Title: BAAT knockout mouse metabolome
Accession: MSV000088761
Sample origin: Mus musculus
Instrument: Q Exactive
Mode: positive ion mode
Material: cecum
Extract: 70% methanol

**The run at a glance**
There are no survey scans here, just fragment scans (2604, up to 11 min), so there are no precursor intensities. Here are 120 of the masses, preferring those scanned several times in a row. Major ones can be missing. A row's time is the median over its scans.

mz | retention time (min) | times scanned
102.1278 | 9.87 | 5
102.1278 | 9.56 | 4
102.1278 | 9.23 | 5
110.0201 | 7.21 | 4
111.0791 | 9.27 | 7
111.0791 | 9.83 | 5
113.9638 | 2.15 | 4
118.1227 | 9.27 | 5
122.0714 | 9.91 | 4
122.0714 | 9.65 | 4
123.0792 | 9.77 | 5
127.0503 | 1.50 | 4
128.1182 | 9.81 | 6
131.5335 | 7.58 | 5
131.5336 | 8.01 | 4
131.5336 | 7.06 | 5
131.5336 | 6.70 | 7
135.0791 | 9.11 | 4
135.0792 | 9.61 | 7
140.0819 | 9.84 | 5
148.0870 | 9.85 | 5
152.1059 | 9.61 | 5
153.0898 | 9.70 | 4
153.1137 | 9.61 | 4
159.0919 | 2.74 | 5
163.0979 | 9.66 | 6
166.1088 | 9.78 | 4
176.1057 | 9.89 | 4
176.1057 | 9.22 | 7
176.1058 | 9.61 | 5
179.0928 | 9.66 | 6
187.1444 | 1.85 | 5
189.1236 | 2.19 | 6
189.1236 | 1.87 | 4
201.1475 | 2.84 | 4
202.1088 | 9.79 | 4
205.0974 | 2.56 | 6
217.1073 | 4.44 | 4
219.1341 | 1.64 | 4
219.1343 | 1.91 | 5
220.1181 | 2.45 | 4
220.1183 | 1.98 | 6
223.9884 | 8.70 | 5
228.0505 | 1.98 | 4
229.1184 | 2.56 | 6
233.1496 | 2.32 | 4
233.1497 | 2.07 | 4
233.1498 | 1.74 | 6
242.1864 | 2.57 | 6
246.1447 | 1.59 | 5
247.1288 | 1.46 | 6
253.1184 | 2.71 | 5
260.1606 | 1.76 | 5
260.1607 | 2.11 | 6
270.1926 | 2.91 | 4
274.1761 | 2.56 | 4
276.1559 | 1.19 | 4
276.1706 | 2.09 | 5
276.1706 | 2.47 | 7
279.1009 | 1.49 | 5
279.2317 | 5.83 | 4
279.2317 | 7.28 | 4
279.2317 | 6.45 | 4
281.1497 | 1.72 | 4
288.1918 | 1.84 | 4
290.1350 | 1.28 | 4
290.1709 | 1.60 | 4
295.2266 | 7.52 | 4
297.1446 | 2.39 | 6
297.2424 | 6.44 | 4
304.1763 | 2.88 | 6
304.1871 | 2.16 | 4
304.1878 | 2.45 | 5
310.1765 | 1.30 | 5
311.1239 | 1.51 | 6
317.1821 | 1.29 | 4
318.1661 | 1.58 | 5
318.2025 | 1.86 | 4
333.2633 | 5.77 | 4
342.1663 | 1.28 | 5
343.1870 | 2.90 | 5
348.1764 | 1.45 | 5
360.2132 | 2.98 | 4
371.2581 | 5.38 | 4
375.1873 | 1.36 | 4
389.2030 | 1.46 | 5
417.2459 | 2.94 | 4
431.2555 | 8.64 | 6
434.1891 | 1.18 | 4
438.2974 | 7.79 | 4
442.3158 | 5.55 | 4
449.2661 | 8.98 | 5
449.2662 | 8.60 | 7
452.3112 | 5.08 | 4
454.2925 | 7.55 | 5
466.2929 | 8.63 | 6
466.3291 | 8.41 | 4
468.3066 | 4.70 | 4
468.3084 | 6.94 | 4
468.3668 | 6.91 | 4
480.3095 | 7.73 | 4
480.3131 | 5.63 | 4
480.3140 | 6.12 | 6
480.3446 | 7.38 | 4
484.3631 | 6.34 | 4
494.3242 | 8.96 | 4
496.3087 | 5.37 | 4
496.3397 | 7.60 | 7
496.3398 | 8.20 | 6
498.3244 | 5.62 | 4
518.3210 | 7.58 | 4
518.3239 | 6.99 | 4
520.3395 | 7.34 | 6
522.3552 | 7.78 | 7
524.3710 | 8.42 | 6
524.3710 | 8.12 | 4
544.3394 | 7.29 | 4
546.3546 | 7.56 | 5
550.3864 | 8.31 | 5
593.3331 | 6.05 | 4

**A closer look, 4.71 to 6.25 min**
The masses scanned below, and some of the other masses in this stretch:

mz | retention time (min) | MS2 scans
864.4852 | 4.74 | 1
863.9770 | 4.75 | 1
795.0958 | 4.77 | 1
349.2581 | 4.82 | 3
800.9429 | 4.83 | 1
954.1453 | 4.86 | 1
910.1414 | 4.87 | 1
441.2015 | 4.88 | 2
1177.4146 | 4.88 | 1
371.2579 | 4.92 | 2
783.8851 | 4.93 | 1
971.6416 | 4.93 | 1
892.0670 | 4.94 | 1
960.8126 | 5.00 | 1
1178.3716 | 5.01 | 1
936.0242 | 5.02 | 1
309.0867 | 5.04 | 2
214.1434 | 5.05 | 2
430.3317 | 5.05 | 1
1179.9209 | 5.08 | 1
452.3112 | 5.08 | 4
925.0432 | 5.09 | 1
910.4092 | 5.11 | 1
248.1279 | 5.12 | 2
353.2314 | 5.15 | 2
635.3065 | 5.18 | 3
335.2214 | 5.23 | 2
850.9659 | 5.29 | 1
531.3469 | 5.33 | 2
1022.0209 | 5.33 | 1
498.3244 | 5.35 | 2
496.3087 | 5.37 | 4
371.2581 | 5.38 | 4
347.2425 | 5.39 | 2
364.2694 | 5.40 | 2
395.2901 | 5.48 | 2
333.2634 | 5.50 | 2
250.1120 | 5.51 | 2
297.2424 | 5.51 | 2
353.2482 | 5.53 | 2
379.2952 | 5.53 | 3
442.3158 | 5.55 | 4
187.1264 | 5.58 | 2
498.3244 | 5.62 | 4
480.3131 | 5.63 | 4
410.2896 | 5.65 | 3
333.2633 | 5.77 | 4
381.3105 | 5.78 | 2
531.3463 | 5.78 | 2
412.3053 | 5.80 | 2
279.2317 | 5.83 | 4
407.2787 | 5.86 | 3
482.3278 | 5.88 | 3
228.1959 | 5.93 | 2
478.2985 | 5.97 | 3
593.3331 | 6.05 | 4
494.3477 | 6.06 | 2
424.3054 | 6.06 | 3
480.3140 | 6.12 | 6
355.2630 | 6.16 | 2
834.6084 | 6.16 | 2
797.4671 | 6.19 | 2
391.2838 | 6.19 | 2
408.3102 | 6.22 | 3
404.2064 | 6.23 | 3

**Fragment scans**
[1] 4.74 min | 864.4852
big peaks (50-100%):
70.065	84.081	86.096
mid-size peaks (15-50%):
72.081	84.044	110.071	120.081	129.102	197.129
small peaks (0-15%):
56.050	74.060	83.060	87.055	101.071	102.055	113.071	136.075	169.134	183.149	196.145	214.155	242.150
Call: By mass alone: 169.134 C9H17N2O+, 129.102 C6H13N2O+, 120.081 C8H10N+, 113.071 C5H9N2O+, 110.071 C5H8N3+, 102.055 C4H8NO2+, 101.071 C4H9N2O+, 87.055 C3H7N2O+, 86.096 C5H12N+, 84.081 C5H10N+, 84.044 C4H6NO+, 83.060 C4H7N2+, 74.060 C3H8NO+, 72.081 C4H10N+, 70.065 C4H8N+, 56.050 C3H6N+. Commonly read as 120.081 (phenylalanine immonium), 110.071 (histidine immonium), 86.096 (leucine or isoleucine immonium), though other structures fit.

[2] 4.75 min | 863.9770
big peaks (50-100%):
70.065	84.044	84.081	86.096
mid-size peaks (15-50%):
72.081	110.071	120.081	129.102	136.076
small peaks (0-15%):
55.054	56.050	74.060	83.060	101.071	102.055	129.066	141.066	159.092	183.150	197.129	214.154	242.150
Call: By mass alone: 159.092 C10H11N2+, 141.066 C6H9N2O2+, 136.076 C8H10NO+, 129.102 C6H13N2O+, 129.066 C5H9N2O2+, 120.081 C8H10N+, 110.071 C5H8N3+, 102.055 C4H8NO2+, 101.071 C4H9N2O+, 86.096 C5H12N+, 84.081 C5H10N+, 84.044 C4H6NO+, 83.060 C4H7N2+, 74.060 C3H8NO+, 72.081 C4H10N+, 70.065 C4H8N+, 56.050 C3H6N+, 55.054 C4H7+. Commonly read as 136.076 (tyrosine immonium), 120.081 (phenylalanine immonium), 110.071 (histidine immonium), though other structures fit.

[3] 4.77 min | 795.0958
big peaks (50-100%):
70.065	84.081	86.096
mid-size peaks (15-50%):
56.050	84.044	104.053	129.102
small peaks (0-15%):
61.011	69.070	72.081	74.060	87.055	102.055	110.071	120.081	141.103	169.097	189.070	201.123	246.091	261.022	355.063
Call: By mass alone: 169.097 C8H13N2O2+, 141.103 C7H13N2O+, 129.102 C6H13N2O+, 120.081 C8H10N+, 110.071 C5H8N3+, 102.055 C4H8NO2+, 87.055 C3H7N2O+, 86.096 C5H12N+, 84.081 C5H10N+, 84.044 C4H6NO+, 74.060 C3H8NO+, 72.081 C4H10N+, 70.065 C4H8N+, 69.070 C5H9+, 56.050 C3H6N+. Commonly read as 86.096 (leucine or isoleucine immonium), 84.081 (lysine or pipecolate immonium), 84.044 (glutamate or glutamine fragment), though other structures fit.

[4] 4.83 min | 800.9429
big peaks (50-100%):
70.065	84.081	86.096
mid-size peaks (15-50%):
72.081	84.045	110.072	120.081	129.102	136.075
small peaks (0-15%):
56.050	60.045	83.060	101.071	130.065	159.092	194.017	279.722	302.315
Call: By mass alone: 159.092 C10H11N2+, 136.075 C8H10NO+, 130.065 C9H8N+, 129.102 C6H13N2O+, 120.081 C8H10N+, 110.072 C5H8N3+, 101.071 C4H9N2O+, 86.096 C5H12N+, 84.081 C5H10N+, 84.045 C4H6NO+, 83.060 C4H7N2+, 72.081 C4H10N+, 70.065 C4H8N+, 60.045 C2H6NO+, 56.050 C3H6N+. Commonly read as 136.075 (tyrosine immonium), 120.081 (phenylalanine immonium), 110.072 (histidine immonium), though other structures fit.

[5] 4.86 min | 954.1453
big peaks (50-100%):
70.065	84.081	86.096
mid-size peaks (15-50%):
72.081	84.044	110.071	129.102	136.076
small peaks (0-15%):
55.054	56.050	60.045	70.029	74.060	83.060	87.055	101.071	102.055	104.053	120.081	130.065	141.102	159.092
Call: By mass alone: 159.092 C10H11N2+, 141.102 C7H13N2O+, 136.076 C8H10NO+, 130.065 C9H8N+, 129.102 C6H13N2O+, 120.081 C8H10N+, 110.071 C5H8N3+, 102.055 C4H8NO2+, 101.071 C4H9N2O+, 87.055 C3H7N2O+, 86.096 C5H12N+, 84.081 C5H10N+, 84.044 C4H6NO+, 83.060 C4H7N2+, 74.060 C3H8NO+, 72.081 C4H10N+, 70.065 C4H8N+, 70.029 C3H4NO+, 60.045 C2H6NO+, 56.050 C3H6N+, 55.054 C4H7+. Commonly read as 136.076 (tyrosine immonium), 110.071 (histidine immonium), 86.096 (leucine or isoleucine immonium), though other structures fit.

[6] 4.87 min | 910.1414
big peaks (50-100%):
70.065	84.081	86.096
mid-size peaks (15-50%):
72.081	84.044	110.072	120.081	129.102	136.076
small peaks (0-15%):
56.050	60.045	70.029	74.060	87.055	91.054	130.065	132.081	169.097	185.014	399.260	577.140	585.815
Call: By mass alone: 169.097 C8H13N2O2+, 136.076 C8H10NO+, 132.081 C9H10N+, 130.065 C9H8N+, 129.102 C6H13N2O+, 120.081 C8H10N+, 110.072 C5H8N3+, 91.054 C7H7+, 87.055 C3H7N2O+, 86.096 C5H12N+, 84.081 C5H10N+, 84.044 C4H6NO+, 74.060 C3H8NO+, 72.081 C4H10N+, 70.065 C4H8N+, 70.029 C3H4NO+, 60.045 C2H6NO+, 56.050 C3H6N+. Commonly read as 136.076 (tyrosine immonium), 120.081 (phenylalanine immonium), 110.072 (histidine immonium), though other structures fit.

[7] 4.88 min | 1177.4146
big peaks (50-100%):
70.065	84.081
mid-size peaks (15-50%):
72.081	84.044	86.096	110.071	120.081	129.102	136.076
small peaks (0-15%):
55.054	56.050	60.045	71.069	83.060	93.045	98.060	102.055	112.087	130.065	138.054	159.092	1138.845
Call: By mass alone: 159.092 C10H11N2+, 136.076 C8H10NO+, 130.065 C9H8N+, 129.102 C6H13N2O+, 120.081 C8H10N+, 112.087 C5H10N3+, 110.071 C5H8N3+, 102.055 C4H8NO2+, 86.096 C5H12N+, 84.081 C5H10N+, 84.044 C4H6NO+, 83.060 C4H7N2+, 72.081 C4H10N+, 70.065 C4H8N+, 60.045 C2H6NO+, 56.050 C3H6N+, 55.054 C4H7+. Commonly read as 136.076 (tyrosine immonium), 120.081 (phenylalanine immonium), 110.071 (histidine immonium), though other structures fit.

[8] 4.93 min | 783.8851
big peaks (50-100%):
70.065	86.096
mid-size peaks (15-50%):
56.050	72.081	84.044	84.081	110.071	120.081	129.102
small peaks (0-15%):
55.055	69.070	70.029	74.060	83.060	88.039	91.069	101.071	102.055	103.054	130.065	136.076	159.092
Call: By mass alone: 159.092 C10H11N2+, 136.076 C8H10NO+, 130.065 C9H8N+, 129.102 C6H13N2O+, 120.081 C8H10N+, 110.071 C5H8N3+, 103.054 C8H7+, 102.055 C4H8NO2+, 101.071 C4H9N2O+, 88.039 C3H6NO2+, 86.096 C5H12N+, 84.081 C5H10N+, 84.044 C4H6NO+, 83.060 C4H7N2+, 74.060 C3H8NO+, 72.081 C4H10N+, 70.065 C4H8N+, 70.029 C3H4NO+, 69.070 C5H9+, 56.050 C3H6N+, 55.055 C4H7+. Commonly read as 120.081 (phenylalanine immonium), 110.071 (histidine immonium), 86.096 (leucine or isoleucine immonium), though other structures fit.

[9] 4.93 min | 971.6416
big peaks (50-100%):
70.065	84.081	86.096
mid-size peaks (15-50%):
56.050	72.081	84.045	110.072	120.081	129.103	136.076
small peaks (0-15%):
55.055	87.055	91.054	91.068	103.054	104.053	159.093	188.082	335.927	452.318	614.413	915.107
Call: By mass alone: 136.076 C8H10NO+, 129.103 C6H13N2O+, 120.081 C8H10N+, 110.072 C5H8N3+, 103.054 C8H7+, 91.054 C7H7+, 87.055 C3H7N2O+, 86.096 C5H12N+, 84.081 C5H10N+, 84.045 C4H6NO+, 72.081 C4H10N+, 70.065 C4H8N+, 56.050 C3H6N+, 55.055 C4H7+. Commonly read as 136.076 (tyrosine immonium), 120.081 (phenylalanine immonium), 110.072 (histidine immonium), though other structures fit.

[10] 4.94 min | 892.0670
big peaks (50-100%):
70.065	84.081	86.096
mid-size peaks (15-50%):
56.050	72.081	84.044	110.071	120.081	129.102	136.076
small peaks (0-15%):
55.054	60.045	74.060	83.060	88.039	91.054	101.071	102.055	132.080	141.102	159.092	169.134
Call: By mass alone: 169.134 C9H17N2O+, 159.092 C10H11N2+, 141.102 C7H13N2O+, 136.076 C8H10NO+, 132.080 C9H10N+, 129.102 C6H13N2O+, 120.081 C8H10N+, 110.071 C5H8N3+, 102.055 C4H8NO2+, 101.071 C4H9N2O+, 91.054 C7H7+, 88.039 C3H6NO2+, 86.096 C5H12N+, 84.081 C5H10N+, 84.044 C4H6NO+, 83.060 C4H7N2+, 74.060 C3H8NO+, 72.081 C4H10N+, 70.065 C4H8N+, 60.045 C2H6NO+, 56.050 C3H6N+, 55.054 C4H7+. Commonly read as 136.076 (tyrosine immonium), 120.081 (phenylalanine immonium), 110.071 (histidine immonium), though other structures fit.

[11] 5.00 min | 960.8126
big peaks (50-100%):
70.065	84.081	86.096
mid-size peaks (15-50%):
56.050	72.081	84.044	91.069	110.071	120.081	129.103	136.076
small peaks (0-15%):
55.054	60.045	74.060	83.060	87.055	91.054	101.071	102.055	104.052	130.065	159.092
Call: By mass alone: 159.092 C10H11N2+, 136.076 C8H10NO+, 130.065 C9H8N+, 129.103 C6H13N2O+, 120.081 C8H10N+, 110.071 C5H8N3+, 102.055 C4H8NO2+, 101.071 C4H9N2O+, 91.054 C7H7+, 87.055 C3H7N2O+, 86.096 C5H12N+, 84.081 C5H10N+, 84.044 C4H6NO+, 83.060 C4H7N2+, 74.060 C3H8NO+, 72.081 C4H10N+, 70.065 C4H8N+, 60.045 C2H6NO+, 56.050 C3H6N+, 55.054 C4H7+. Commonly read as 136.076 (tyrosine immonium), 120.081 (phenylalanine immonium), 110.071 (histidine immonium), though other structures fit.

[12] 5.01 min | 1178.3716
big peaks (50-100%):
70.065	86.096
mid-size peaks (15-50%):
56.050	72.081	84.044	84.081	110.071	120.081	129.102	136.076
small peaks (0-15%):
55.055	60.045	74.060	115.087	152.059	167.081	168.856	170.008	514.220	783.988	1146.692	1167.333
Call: By mass alone: 170.008 C6H4NO5+, 136.076 C8H10NO+, 129.102 C6H13N2O+, 120.081 C8H10N+, 110.071 C5H8N3+, 86.096 C5H12N+, 84.081 C5H10N+, 84.044 C4H6NO+, 74.060 C3H8NO+, 72.081 C4H10N+, 70.065 C4H8N+, 60.045 C2H6NO+, 56.050 C3H6N+. Commonly read as 136.076 (tyrosine immonium), 120.081 (phenylalanine immonium), 110.071 (histidine immonium), though other structures fit.

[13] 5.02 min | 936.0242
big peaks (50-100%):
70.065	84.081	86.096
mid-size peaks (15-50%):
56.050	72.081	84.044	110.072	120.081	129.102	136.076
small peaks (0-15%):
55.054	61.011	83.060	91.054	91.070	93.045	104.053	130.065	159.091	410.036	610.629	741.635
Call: By mass alone: 159.091 C10H11N2+, 136.076 C8H10NO+, 130.065 C9H8N+, 129.102 C6H13N2O+, 120.081 C8H10N+, 110.072 C5H8N3+, 93.045 C5H5N2+, 91.054 C7H7+, 86.096 C5H12N+, 84.081 C5H10N+, 84.044 C4H6NO+, 83.060 C4H7N2+, 72.081 C4H10N+, 70.065 C4H8N+, 56.050 C3H6N+, 55.054 C4H7+. Commonly read as 136.076 (tyrosine immonium), 120.081 (phenylalanine immonium), 110.072 (histidine immonium), though other structures fit.

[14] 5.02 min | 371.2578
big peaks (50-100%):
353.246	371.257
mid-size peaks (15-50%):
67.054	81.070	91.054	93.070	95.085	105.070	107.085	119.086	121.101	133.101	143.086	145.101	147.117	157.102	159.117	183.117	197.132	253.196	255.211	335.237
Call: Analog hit: Resibufogenin | CC12CCC(O)CC1CCC1C2CCC2(C)C(c3ccc(=O)oc3)CC3OC312 | [M+H]+ | delta -13.9793 | +H2 -O. Formula C24H34O3, [M+H]+. Likely change: a carbonyl reduced to CH2. The link is tentative.
Assigned peaks:
  67.054 C5H7+
  81.070 C6H9+
  91.054 C7H7+
  93.070 C7H9+
  95.085 C7H11+
  105.070 C8H9+
  107.085 C8H11+
  119.086 C9H11+
  121.101 C9H13+
  133.101 C10H13+
  143.086 C11H11+
  145.101 C11H13+
  147.117 C11H15+
  157.102 C12H13+
  159.117 C12H15+
  197.132 C15H17+
  255.211 C19H27+
  335.237 C24H31O+ loss of 2 H2O
  353.246 C24H33O2+ loss of H2O
  371.257 C24H35O3+ (precursor)

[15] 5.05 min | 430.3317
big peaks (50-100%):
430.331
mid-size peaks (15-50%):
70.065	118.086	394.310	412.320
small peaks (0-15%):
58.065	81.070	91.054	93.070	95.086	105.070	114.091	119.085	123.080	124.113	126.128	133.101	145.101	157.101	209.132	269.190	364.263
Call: The ion is C27H44NO3+. Class: Steroids and steroid derivatives.
Assigned peaks:
  58.065 C3H8N+
  70.065 C4H8N+
  81.070 C6H9+
  91.054 C7H7+
  93.070 C7H9+
  95.086 C7H11+
  105.070 C8H9+
  114.091 C6H12NO+
  118.086 C5H12NO2+
  119.085 C9H11+
  123.080 C8H11O+
  124.113 C8H14N+
  126.128 C8H16N+
  133.101 C10H13+
  145.101 C11H13+
  157.101 C12H13+
  209.132 C16H17+
  269.190 C19H25O+
  364.263 C25H34NO+
  394.310 C27H40NO+ loss of 2 H2O
  412.320 C27H42NO2+ loss of H2O
  430.331 C27H44NO3+ (precursor)

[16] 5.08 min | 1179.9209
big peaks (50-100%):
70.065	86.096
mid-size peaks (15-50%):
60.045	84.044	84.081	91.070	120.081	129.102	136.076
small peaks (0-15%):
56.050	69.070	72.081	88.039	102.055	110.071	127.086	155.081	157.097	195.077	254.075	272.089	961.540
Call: By mass alone: 157.097 C7H13N2O2+, 155.081 C7H11N2O2+, 136.076 C8H10NO+, 129.102 C6H13N2O+, 127.086 C6H11N2O+, 120.081 C8H10N+, 110.071 C5H8N3+, 102.055 C4H8NO2+, 88.039 C3H6NO2+, 86.096 C5H12N+, 84.081 C5H10N+, 84.044 C4H6NO+, 72.081 C4H10N+, 70.065 C4H8N+, 69.070 C5H9+, 60.045 C2H6NO+, 56.050 C3H6N+. Commonly read as 136.076 (tyrosine immonium), 120.081 (phenylalanine immonium), 86.096 (leucine or isoleucine immonium), though other structures fit.

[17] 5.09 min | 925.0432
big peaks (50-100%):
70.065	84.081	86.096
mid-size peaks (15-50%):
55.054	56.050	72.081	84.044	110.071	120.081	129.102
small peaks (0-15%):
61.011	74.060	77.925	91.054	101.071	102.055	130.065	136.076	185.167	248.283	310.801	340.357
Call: By mass alone: 136.076 C8H10NO+, 130.065 C9H8N+, 129.102 C6H13N2O+, 120.081 C8H10N+, 110.071 C5H8N3+, 102.055 C4H8NO2+, 101.071 C4H9N2O+, 91.054 C7H7+, 86.096 C5H12N+, 84.081 C5H10N+, 84.044 C4H6NO+, 74.060 C3H8NO+, 72.081 C4H10N+, 70.065 C4H8N+, 56.050 C3H6N+, 55.054 C4H7+. Commonly read as 120.081 (phenylalanine immonium), 110.071 (histidine immonium), 86.096 (leucine or isoleucine immonium), though other structures fit.

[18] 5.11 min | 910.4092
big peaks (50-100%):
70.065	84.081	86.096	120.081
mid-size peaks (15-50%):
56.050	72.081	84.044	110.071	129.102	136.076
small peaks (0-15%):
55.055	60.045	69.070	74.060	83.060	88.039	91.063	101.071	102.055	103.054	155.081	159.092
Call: Tentative composition C46H61KN7O10+. This ion alone may not settle the call.
Assigned peaks:
  55.055 C4H7+
  56.050 C3H6N+
  60.045 C2H6NO+
  69.070 C5H9+
  70.065 C4H8N+
  72.081 C4H10N+
  74.060 C3H8NO+
  83.060 C4H7N2+
  84.044 C4H6NO+
  84.081 C5H10N+
  86.096 C5H12N+
  88.039 C3H6NO2+
  101.071 C4H9N2O+
  102.055 C4H8NO2+
  103.054 C8H7+
  110.071 C5H8N3+
  120.081 C8H10N+
  129.102 C6H13N2O+
  136.076 C8H10NO+
  155.081 C7H11N2O2+
  159.092 C10H11N2+

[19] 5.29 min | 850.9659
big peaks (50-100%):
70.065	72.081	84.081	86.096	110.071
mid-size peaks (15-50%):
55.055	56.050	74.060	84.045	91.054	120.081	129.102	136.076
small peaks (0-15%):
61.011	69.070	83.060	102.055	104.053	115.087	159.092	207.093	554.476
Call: By mass alone: 159.092 C10H11N2+, 136.076 C8H10NO+, 129.102 C6H13N2O+, 120.081 C8H10N+, 115.087 C5H11N2O+, 110.071 C5H8N3+, 102.055 C4H8NO2+, 91.054 C7H7+, 86.096 C5H12N+, 84.081 C5H10N+, 84.045 C4H6NO+, 83.060 C4H7N2+, 74.060 C3H8NO+, 72.081 C4H10N+, 70.065 C4H8N+, 69.070 C5H9+, 56.050 C3H6N+, 55.055 C4H7+. Commonly read as 136.076 (tyrosine immonium), 120.081 (phenylalanine immonium), 110.071 (histidine immonium), though other structures fit.

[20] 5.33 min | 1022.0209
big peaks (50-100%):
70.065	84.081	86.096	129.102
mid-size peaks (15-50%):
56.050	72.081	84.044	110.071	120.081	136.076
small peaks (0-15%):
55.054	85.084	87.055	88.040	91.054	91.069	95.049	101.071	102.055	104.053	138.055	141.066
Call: By mass alone: 141.066 C6H9N2O2+, 138.055 C7H8NO2+, 136.076 C8H10NO+, 129.102 C6H13N2O+, 120.081 C8H10N+, 110.071 C5H8N3+, 102.055 C4H8NO2+, 101.071 C4H9N2O+, 95.049 C6H7O+, 91.054 C7H7+, 88.040 C3H6NO2+, 87.055 C3H7N2O+, 86.096 C5H12N+, 84.081 C5H10N+, 84.044 C4H6NO+, 72.081 C4H10N+, 70.065 C4H8N+, 56.050 C3H6N+, 55.054 C4H7+. Commonly read as 136.076 (tyrosine immonium), 120.081 (phenylalanine immonium), 110.071 (histidine immonium), though other structures fit.

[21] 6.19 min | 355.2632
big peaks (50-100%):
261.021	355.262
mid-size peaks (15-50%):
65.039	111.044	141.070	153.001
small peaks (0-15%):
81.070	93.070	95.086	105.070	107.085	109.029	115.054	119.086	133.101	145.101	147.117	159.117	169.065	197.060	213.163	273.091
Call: The ion is C24H35O2+. Class: Steroids and steroid derivatives. A better scan would help confirm this.
Assigned peaks:
  65.039 C5H5+
  81.070 C6H9+
  93.070 C7H9+
  95.086 C7H11+
  105.070 C8H9+
  107.085 C8H11+
  109.029 C6H5O2+
  111.044 C6H7O2+
  115.054 C9H7+
  119.086 C9H11+
  133.101 C10H13+
  141.070 C11H9+
  145.101 C11H13+
  147.117 C11H15+
  159.117 C12H15+
  169.065 C12H9O+
  213.163 C16H21+
  355.262 C24H35O2+ (precursor)

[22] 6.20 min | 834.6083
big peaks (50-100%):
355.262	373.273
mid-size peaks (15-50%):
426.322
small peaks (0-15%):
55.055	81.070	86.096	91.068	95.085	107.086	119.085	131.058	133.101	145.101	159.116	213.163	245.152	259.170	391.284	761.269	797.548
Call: Likely Cygnocholic acid, CC(CCC(=O)O)C1CC(O)C2C3C(O)CC4CC(O)CCC4(C)C3CCC12C or a close isomer (C24H40O5, [2M+NH4]+). Class: Steroids and steroid derivatives. This ion alone may not settle the call.
Assigned peaks:
  55.055 C4H7+
  81.070 C6H9+
  86.096 C5H12N+
  95.085 C7H11+
  107.086 C8H11+
  119.085 C9H11+
  133.101 C10H13+
  145.101 C11H13+
  159.116 C12H15+
  213.163 C16H21+
  259.170 C17H23O2+
  355.262 C24H35O2+
  373.273 C24H37O3+
  391.284 C24H39O4+
  426.322 C24H44NO5+

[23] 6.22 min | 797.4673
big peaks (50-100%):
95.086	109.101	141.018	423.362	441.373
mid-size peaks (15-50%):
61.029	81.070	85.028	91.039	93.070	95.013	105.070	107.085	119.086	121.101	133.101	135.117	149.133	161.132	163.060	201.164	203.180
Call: Tentatively Soyasaponin III, CC1(C)CC(O)C2(C)CCC3(C)C(=CCC4C5(C)CCC(OC6OC(C(=O)O)C(O)C(O)C6OC6OC(CO)C(O)C(O)C6O)C(C)(CO)C5CCC43C)C2C1 or a related isomer (C42H68O14, [M+H]+).
Possible structures for C42H68O14 [M+H]+ (probability):
  Soyasaponin III, CC1(C)CC(O)C2(C)CCC3(C)C(=CCC4C5(C)CCC(OC6OC(C(=O)O)C(O)C(O)C6OC6OC(CO)C(O)C(O)C6O)C(C)(CO)C5CCC43C)C2C1 0.29
  something else 0.71
Assigned peaks:
  61.029 C2H5O2+
  81.070 C6H9+
  85.028 C4H5O2+
  91.039 C3H7O3+
  93.070 C7H9+
  95.013 C5H3O2+
  95.086 C7H11+
  105.070 C8H9+
  107.085 C8H11+
  109.101 C8H13+
  119.086 C9H11+
  121.101 C9H13+
  133.101 C10H13+
  135.117 C10H15+
  141.018 C6H5O4+
  149.133 C11H17+
  161.132 C12H17+
  163.060 C6H11O5+
  201.164 C15H21+
  203.180 C15H23+
  423.362 C30H47O+
  441.373 C30H49O2+

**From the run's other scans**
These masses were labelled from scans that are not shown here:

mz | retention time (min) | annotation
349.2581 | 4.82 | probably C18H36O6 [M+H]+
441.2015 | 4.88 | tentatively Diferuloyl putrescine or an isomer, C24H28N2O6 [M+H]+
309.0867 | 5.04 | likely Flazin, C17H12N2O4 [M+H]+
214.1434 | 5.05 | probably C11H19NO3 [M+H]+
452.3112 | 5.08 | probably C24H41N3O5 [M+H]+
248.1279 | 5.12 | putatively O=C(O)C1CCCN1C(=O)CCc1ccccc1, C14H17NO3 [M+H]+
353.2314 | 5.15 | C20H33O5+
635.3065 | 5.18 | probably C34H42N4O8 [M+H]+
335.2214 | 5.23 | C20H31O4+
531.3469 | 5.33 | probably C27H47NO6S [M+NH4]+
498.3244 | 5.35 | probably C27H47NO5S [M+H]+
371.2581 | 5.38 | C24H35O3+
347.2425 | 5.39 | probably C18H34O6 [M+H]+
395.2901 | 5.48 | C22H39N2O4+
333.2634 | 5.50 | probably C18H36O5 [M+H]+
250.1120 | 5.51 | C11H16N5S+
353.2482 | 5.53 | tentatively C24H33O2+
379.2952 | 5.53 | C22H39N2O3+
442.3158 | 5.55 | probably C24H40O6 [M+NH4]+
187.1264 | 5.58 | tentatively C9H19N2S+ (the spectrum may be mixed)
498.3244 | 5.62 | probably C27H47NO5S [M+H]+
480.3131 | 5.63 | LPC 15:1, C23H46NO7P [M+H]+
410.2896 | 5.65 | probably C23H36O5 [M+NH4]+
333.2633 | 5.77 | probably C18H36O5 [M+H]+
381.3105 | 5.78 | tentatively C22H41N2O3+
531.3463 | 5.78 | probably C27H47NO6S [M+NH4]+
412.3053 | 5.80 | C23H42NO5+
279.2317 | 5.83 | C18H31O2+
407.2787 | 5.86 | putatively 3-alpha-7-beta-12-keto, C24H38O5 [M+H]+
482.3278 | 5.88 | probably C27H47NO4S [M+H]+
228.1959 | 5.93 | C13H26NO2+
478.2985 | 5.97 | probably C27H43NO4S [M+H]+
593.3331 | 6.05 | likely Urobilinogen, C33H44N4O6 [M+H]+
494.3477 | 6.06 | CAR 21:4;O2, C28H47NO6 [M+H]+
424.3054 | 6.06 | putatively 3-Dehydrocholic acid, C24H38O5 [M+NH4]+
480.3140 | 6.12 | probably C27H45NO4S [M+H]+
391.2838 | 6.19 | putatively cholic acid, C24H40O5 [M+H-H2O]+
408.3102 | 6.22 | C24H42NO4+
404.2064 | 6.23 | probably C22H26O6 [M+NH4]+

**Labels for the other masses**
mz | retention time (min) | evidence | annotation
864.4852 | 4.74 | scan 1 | not assigned
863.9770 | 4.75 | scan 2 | not assigned
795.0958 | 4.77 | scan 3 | not assigned
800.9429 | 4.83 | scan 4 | not assigned
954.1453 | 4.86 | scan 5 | not assigned
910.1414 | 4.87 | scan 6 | not assigned
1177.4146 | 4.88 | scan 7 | not assigned
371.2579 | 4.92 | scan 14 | probably C24H34O3 [M+H]+
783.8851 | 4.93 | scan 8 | not assigned
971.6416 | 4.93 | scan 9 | not assigned
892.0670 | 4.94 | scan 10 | not assigned
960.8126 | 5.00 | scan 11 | not assigned
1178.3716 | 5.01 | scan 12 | not assigned
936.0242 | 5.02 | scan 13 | not assigned
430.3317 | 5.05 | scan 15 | C27H44NO3+
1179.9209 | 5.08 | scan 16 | not assigned
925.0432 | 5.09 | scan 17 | not assigned
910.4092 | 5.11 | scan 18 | tentatively C46H61KN7O10+
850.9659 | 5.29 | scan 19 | not assigned
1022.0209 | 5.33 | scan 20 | not assigned
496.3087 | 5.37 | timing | probably [M+H-H2O]+ of the molecule that gives 531.3469 (C27H47NO6S)
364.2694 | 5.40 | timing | probably [M+NH4]+ of the molecule that gives 347.2425 (C18H34O6)
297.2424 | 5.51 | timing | probably [M+H-2H2O]+ of the molecule that gives 333.2634 (C18H36O5)
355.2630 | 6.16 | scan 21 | probably C24H35O2+
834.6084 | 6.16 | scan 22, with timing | likely Cygnocholic acid or an isomer, C24H40O5 [2M+NH4]+, though it may just be [2M+NH4]+ of the molecule that gives 391.2838 (putatively cholic acid)
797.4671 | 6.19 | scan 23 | tentatively Soyasaponin III or an isomer, C42H68O14 [M+H]+

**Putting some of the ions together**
- At 5.33 min, 2 masses probably come from one molecule, C27H47NO6S: 531.3469 [M+NH4]+ and 496.3087 [M+H-H2O]+.
- At 5.39 min, 2 masses probably come from one molecule, C18H34O6: 347.2425 [M+H]+ and 364.2694 [M+NH4]+.
- At 5.50 min, 2 masses probably come from one molecule, C18H36O5: 333.2634 [M+H]+ and 297.2424 [M+H-2H2O]+.